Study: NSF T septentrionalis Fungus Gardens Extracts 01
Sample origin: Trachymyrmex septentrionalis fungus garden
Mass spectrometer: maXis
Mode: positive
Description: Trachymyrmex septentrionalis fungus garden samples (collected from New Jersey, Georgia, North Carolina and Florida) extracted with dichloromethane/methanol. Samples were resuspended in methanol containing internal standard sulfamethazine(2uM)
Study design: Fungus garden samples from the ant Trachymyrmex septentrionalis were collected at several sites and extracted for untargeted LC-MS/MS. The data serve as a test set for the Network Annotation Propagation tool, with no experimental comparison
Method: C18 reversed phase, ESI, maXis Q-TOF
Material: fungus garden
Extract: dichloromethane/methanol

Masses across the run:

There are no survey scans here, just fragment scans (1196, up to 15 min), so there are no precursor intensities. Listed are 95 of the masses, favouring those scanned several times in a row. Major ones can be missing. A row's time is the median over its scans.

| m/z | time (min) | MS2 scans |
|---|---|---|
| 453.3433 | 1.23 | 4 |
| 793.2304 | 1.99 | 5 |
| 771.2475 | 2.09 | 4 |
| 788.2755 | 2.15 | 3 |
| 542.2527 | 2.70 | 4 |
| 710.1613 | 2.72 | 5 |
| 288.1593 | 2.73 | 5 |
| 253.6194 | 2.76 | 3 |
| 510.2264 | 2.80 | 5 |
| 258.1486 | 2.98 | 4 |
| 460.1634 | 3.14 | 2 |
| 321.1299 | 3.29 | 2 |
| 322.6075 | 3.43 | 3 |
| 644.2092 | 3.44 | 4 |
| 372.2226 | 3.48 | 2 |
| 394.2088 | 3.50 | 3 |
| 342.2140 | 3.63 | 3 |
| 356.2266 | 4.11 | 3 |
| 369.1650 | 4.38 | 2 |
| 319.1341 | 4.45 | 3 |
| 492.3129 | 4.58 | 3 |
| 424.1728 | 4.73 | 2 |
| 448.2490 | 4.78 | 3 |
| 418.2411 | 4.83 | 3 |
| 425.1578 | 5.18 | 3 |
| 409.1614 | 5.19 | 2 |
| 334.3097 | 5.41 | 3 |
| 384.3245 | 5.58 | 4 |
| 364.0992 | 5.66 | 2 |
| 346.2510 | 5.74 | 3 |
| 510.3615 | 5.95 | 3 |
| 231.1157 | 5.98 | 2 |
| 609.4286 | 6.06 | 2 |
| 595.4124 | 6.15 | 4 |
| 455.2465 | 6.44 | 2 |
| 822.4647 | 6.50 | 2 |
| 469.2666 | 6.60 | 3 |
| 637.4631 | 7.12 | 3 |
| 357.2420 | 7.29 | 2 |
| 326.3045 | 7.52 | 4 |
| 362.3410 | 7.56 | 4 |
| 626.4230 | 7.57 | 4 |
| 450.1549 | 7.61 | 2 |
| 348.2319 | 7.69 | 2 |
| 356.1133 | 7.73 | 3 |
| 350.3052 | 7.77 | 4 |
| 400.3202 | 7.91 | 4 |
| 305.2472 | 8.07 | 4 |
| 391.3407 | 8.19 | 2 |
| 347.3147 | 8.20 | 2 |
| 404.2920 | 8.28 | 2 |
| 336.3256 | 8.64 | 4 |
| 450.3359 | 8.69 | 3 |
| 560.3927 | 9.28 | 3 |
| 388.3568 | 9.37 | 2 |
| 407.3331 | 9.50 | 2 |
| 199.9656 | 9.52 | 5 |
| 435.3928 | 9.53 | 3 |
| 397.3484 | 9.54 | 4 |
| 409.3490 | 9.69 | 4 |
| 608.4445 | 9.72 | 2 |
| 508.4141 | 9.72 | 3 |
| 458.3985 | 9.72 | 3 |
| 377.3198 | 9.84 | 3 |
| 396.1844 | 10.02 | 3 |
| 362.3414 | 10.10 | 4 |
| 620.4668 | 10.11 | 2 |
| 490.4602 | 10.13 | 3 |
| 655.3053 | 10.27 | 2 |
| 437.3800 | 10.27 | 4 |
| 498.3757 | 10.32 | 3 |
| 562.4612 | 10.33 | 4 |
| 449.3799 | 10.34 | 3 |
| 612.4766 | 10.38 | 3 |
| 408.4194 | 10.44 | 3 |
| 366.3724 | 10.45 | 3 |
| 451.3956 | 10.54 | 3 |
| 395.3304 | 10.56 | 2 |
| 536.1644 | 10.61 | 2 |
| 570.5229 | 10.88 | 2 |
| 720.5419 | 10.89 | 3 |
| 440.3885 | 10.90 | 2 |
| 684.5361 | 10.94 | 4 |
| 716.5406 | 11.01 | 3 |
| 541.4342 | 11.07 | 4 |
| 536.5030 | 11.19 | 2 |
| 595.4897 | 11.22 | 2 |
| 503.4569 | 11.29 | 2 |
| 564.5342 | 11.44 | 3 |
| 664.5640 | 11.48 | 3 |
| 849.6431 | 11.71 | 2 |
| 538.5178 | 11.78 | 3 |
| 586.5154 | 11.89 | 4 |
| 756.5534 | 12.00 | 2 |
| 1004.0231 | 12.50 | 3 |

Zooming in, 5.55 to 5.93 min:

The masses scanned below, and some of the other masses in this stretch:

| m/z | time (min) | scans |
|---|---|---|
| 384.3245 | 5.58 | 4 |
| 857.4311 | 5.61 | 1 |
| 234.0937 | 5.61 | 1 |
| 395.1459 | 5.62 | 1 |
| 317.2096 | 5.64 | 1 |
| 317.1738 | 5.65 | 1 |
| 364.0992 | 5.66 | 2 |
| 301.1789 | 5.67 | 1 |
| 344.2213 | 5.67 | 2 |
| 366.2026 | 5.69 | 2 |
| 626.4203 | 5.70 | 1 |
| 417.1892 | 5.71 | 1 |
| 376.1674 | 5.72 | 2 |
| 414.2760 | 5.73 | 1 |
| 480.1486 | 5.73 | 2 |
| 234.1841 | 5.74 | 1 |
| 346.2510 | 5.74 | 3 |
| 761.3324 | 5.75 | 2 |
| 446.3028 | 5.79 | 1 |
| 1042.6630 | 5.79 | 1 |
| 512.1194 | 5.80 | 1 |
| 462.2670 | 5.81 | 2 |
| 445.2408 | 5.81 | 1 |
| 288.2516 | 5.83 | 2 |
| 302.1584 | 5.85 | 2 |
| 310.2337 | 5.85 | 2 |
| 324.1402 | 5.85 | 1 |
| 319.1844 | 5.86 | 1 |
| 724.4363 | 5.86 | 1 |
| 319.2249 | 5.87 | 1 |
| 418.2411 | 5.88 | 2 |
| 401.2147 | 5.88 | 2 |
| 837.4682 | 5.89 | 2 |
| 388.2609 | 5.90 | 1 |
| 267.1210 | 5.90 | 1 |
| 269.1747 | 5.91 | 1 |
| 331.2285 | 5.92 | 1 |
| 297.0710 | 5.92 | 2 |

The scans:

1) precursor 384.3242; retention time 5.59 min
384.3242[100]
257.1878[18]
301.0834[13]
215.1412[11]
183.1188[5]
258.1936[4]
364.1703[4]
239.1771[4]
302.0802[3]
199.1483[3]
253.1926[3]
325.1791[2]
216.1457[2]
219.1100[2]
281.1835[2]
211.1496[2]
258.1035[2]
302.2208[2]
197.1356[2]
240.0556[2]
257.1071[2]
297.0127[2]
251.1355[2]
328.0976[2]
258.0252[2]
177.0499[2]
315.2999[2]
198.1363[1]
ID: Ion formula probably C26H42NO+. A better scan would help confirm this.

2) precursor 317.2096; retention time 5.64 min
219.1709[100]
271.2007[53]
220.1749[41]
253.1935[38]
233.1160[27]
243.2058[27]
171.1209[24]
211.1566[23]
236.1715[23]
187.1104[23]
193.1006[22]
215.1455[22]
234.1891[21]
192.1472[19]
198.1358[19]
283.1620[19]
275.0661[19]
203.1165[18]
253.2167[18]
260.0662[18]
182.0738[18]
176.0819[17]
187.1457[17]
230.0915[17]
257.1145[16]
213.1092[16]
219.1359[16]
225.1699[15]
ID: Ion formula probably C20H29O3+. A better scan would help confirm this. Some main peaks are unassigned, so the spectrum may be mixed.

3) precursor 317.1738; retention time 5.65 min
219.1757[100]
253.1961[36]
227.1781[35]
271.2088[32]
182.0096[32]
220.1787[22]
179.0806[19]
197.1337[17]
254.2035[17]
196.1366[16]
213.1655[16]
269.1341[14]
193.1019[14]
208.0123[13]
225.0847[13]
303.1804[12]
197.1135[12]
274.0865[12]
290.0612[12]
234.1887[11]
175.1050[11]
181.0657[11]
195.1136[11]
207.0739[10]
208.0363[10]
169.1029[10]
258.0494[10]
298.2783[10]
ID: Ion formula probably C17H26NaO4+. A better scan would help confirm this. Some main peaks are unassigned, so the spectrum may be mixed.

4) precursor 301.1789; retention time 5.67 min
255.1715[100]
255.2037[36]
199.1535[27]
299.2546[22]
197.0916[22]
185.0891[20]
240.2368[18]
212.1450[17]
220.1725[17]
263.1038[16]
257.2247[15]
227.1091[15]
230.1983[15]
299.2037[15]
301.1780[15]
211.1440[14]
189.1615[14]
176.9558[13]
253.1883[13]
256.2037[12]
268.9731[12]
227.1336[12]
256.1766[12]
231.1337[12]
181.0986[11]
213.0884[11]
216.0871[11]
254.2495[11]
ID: Ion formula C19H25O3+; adduct and structure open. A better scan would help confirm this. Some main peaks are unassigned, so the spectrum may be mixed.

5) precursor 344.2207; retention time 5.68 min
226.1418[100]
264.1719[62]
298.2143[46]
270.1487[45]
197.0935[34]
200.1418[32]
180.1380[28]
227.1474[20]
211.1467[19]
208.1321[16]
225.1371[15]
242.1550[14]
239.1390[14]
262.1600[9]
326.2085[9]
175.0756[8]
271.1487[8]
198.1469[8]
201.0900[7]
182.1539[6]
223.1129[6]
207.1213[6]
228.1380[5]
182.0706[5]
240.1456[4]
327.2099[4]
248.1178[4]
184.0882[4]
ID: Ion formula probably C21H30NO3+. A better scan would help confirm this.

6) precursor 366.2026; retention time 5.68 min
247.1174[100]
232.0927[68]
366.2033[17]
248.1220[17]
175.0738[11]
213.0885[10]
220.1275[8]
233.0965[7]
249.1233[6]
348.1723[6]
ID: Ion formula probably C21H29NNaO3+. Another ion of the same compound would help confirm this. (p = 0.83).
Peaks:
- m/z 213.0885 C12H14NaO2+ (loss of C9H15NO)
- m/z 247.1174 C12H18NNaO3+•

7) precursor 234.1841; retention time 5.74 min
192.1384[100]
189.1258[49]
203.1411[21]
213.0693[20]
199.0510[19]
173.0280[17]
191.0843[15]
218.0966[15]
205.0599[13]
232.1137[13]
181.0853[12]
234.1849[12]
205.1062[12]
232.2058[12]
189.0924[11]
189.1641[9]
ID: Ion formula probably C15H24NO+. A better scan would help confirm this.

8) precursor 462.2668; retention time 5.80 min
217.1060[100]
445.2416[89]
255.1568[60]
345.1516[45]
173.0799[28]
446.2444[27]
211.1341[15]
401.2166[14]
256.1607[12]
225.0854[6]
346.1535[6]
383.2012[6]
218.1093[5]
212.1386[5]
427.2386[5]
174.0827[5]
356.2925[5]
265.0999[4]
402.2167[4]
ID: Losses from the precursor: NH3 to 445.2416.

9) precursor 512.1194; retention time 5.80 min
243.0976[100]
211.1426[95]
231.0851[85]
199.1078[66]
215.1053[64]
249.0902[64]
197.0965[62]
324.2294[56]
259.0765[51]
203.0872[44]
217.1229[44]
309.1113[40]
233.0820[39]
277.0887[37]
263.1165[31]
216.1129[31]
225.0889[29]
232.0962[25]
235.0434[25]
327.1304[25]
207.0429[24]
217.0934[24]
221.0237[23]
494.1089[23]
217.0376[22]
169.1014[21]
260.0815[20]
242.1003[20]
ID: Losses from the precursor: H2O to 494.1089.

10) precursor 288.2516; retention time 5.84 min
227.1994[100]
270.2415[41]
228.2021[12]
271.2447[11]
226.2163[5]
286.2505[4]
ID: C16H33NO3, seen as [M+H]+. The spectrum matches Lauryl diethanolamide, CCCCCCCCCCCC(=O)N(CCO)CCO (MSI level 2). Chain, branch and double-bond positions are not determined.
Peaks:
- m/z 226.2163 C14H28NO+ (loss of C2H6O2)
- m/z 227.1994 C14H27O2+ (loss of C2H7NO)
- m/z 270.2415 C16H32NO2+ (loss of H2O)

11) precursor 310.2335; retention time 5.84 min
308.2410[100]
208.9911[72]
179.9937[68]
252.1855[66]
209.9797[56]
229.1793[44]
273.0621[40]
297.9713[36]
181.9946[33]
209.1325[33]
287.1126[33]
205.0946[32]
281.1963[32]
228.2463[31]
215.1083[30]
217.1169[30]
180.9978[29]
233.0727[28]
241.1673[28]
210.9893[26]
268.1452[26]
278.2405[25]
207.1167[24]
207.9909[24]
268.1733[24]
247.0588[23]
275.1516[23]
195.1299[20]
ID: Elutes with scan 10, and the two masses fit one molecule, C16H33NO3, as [M+H]+ there and [M+Na]+ here. So this ion is probably C16H33NNaO3+.

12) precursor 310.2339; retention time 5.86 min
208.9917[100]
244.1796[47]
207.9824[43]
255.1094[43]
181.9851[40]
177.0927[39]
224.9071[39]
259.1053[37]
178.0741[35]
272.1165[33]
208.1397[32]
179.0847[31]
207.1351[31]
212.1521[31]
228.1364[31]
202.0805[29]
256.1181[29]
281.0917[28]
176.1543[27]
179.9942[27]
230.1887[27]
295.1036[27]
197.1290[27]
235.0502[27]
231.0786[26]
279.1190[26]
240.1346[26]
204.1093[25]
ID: Appears at about the same time as scan 10, and the two masses fit one molecule, C16H33NO3, as [M+H]+ there and [M+Na]+ here. So this ion is probably C16H33NNaO3+.

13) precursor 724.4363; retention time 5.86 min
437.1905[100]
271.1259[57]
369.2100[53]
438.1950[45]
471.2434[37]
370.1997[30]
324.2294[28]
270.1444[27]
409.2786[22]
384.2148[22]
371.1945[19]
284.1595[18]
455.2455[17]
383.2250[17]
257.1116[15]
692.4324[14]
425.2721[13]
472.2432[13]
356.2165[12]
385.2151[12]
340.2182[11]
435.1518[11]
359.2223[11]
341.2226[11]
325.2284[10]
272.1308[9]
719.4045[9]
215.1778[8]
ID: Formula candidates: C37H62N3O11+, score 0.09.

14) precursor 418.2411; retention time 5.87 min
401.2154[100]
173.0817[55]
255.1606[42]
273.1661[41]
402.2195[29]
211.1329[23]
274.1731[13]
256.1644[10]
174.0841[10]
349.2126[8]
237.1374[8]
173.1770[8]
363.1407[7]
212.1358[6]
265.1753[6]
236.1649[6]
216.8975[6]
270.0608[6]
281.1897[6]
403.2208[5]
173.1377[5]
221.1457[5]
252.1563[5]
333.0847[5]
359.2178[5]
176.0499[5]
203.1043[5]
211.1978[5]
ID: Ion formula probably C20H36NO8+. A better scan would help confirm this. (p = 0.70).
Peaks:
- m/z 211.1329 C12H19O3+
- m/z 236.1649 C14H22NO2+ (loss of C6H14O6)
- m/z 255.1606 C17H21NO+•
- m/z 401.2154 C20H33O8+ (loss of NH3)

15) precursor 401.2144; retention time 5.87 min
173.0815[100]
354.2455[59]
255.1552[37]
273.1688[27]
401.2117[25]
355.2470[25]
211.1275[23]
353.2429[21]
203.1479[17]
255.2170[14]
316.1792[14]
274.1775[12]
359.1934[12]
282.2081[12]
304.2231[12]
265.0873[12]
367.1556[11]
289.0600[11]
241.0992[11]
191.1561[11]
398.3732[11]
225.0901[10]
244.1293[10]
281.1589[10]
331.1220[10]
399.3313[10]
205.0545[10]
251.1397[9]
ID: Ion formula probably C20H33O8+. A better scan would help confirm this. Some main peaks are unassigned, so the spectrum may be mixed.

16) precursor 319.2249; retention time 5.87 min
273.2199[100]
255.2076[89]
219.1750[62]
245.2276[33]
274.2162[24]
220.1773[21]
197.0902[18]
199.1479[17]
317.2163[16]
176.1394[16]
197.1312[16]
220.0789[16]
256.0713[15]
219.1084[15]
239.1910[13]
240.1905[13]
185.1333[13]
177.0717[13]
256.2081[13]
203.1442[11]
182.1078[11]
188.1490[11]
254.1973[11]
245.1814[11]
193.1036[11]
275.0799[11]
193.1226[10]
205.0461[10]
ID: Ion formula C20H31O3+; adduct and structure open. A better scan would help confirm this. Some main peaks are unassigned, so the spectrum may be mixed.

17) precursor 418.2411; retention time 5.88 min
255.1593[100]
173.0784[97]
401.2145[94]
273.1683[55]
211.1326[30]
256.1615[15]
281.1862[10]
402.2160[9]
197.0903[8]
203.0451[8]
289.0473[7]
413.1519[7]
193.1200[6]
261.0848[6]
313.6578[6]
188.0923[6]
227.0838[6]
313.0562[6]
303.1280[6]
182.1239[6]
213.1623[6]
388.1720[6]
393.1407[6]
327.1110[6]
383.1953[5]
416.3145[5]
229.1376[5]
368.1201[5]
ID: Ion formula probably C20H36NO8+. A better scan would help confirm this.

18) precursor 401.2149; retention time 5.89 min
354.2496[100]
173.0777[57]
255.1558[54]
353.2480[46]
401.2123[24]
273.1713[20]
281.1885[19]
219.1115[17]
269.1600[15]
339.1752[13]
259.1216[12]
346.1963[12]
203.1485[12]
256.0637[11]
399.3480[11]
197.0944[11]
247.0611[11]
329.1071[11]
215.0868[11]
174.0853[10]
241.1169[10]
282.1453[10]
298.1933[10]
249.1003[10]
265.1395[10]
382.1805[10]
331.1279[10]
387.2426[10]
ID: Ion formula probably C20H33O8+. A better scan would help confirm this. Some main peaks are unassigned, so the spectrum may be mixed.

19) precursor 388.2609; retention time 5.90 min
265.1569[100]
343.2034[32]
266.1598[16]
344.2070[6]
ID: Ion formula probably C25H35NNaO+. Another ion of the same compound would help confirm this. (p = 0.75).
Peaks:
- m/z 265.1569 C17H22NaO+ (loss of C8H13N)
- m/z 343.2034 C23H28NaO+ (loss of C2H7N)

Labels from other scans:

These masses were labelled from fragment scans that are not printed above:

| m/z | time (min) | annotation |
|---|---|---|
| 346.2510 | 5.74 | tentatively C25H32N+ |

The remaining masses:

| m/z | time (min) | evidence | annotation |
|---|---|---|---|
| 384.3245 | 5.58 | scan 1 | tentatively C26H42NO+ |
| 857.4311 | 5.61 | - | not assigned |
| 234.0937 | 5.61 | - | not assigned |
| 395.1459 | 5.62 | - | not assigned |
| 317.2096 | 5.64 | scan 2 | tentatively C20H29O3+ (the spectrum may be mixed) |
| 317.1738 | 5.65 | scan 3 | tentatively C17H26NaO4+ (the spectrum may be mixed) |
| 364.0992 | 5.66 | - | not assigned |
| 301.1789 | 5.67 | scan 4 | probably C19H25O3+ (the spectrum may be mixed) |
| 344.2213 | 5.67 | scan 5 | tentatively C21H30NO3+ |
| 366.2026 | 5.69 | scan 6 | tentatively C21H29NNaO3+ |
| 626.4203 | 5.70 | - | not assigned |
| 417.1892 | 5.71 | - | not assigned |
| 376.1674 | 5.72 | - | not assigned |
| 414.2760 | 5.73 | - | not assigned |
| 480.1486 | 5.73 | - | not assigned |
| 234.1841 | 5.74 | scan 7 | tentatively C15H24NO+ |
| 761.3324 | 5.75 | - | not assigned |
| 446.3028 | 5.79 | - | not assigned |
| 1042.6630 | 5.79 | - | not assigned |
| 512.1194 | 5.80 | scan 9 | not assigned |
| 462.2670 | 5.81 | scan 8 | not assigned |
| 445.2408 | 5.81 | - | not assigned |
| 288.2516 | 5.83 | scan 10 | putatively Lauryl diethanolamide or an isomer, C16H33NO3 [M+H]+, usually a lab contaminant |
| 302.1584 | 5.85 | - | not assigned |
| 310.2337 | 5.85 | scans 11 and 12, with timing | probably [M+Na]+ of the molecule that gives 288.2516 (putatively Lauryl diethanolamide or an isomer), usually a lab contaminant |
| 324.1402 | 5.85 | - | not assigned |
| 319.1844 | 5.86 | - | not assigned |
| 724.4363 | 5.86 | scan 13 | not assigned |
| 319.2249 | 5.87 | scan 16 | probably C20H31O3+ (the spectrum may be mixed) |
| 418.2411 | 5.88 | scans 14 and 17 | tentatively C20H36NO8+ |
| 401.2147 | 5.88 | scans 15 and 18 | tentatively C20H33O8+ (the spectrum may be mixed) |
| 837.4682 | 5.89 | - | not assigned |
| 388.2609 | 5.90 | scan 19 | tentatively C25H35NNaO+ |
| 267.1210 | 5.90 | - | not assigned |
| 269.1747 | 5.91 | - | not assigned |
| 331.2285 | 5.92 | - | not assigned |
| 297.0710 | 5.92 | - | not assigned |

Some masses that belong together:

- At 5.83 min, 2 masses probably come from one molecule, putatively Lauryl diethanolamide or an isomer (C16H33NO3), usually a lab contaminant: 288.2516 [M+H]+ and 310.2337 [M+Na]+.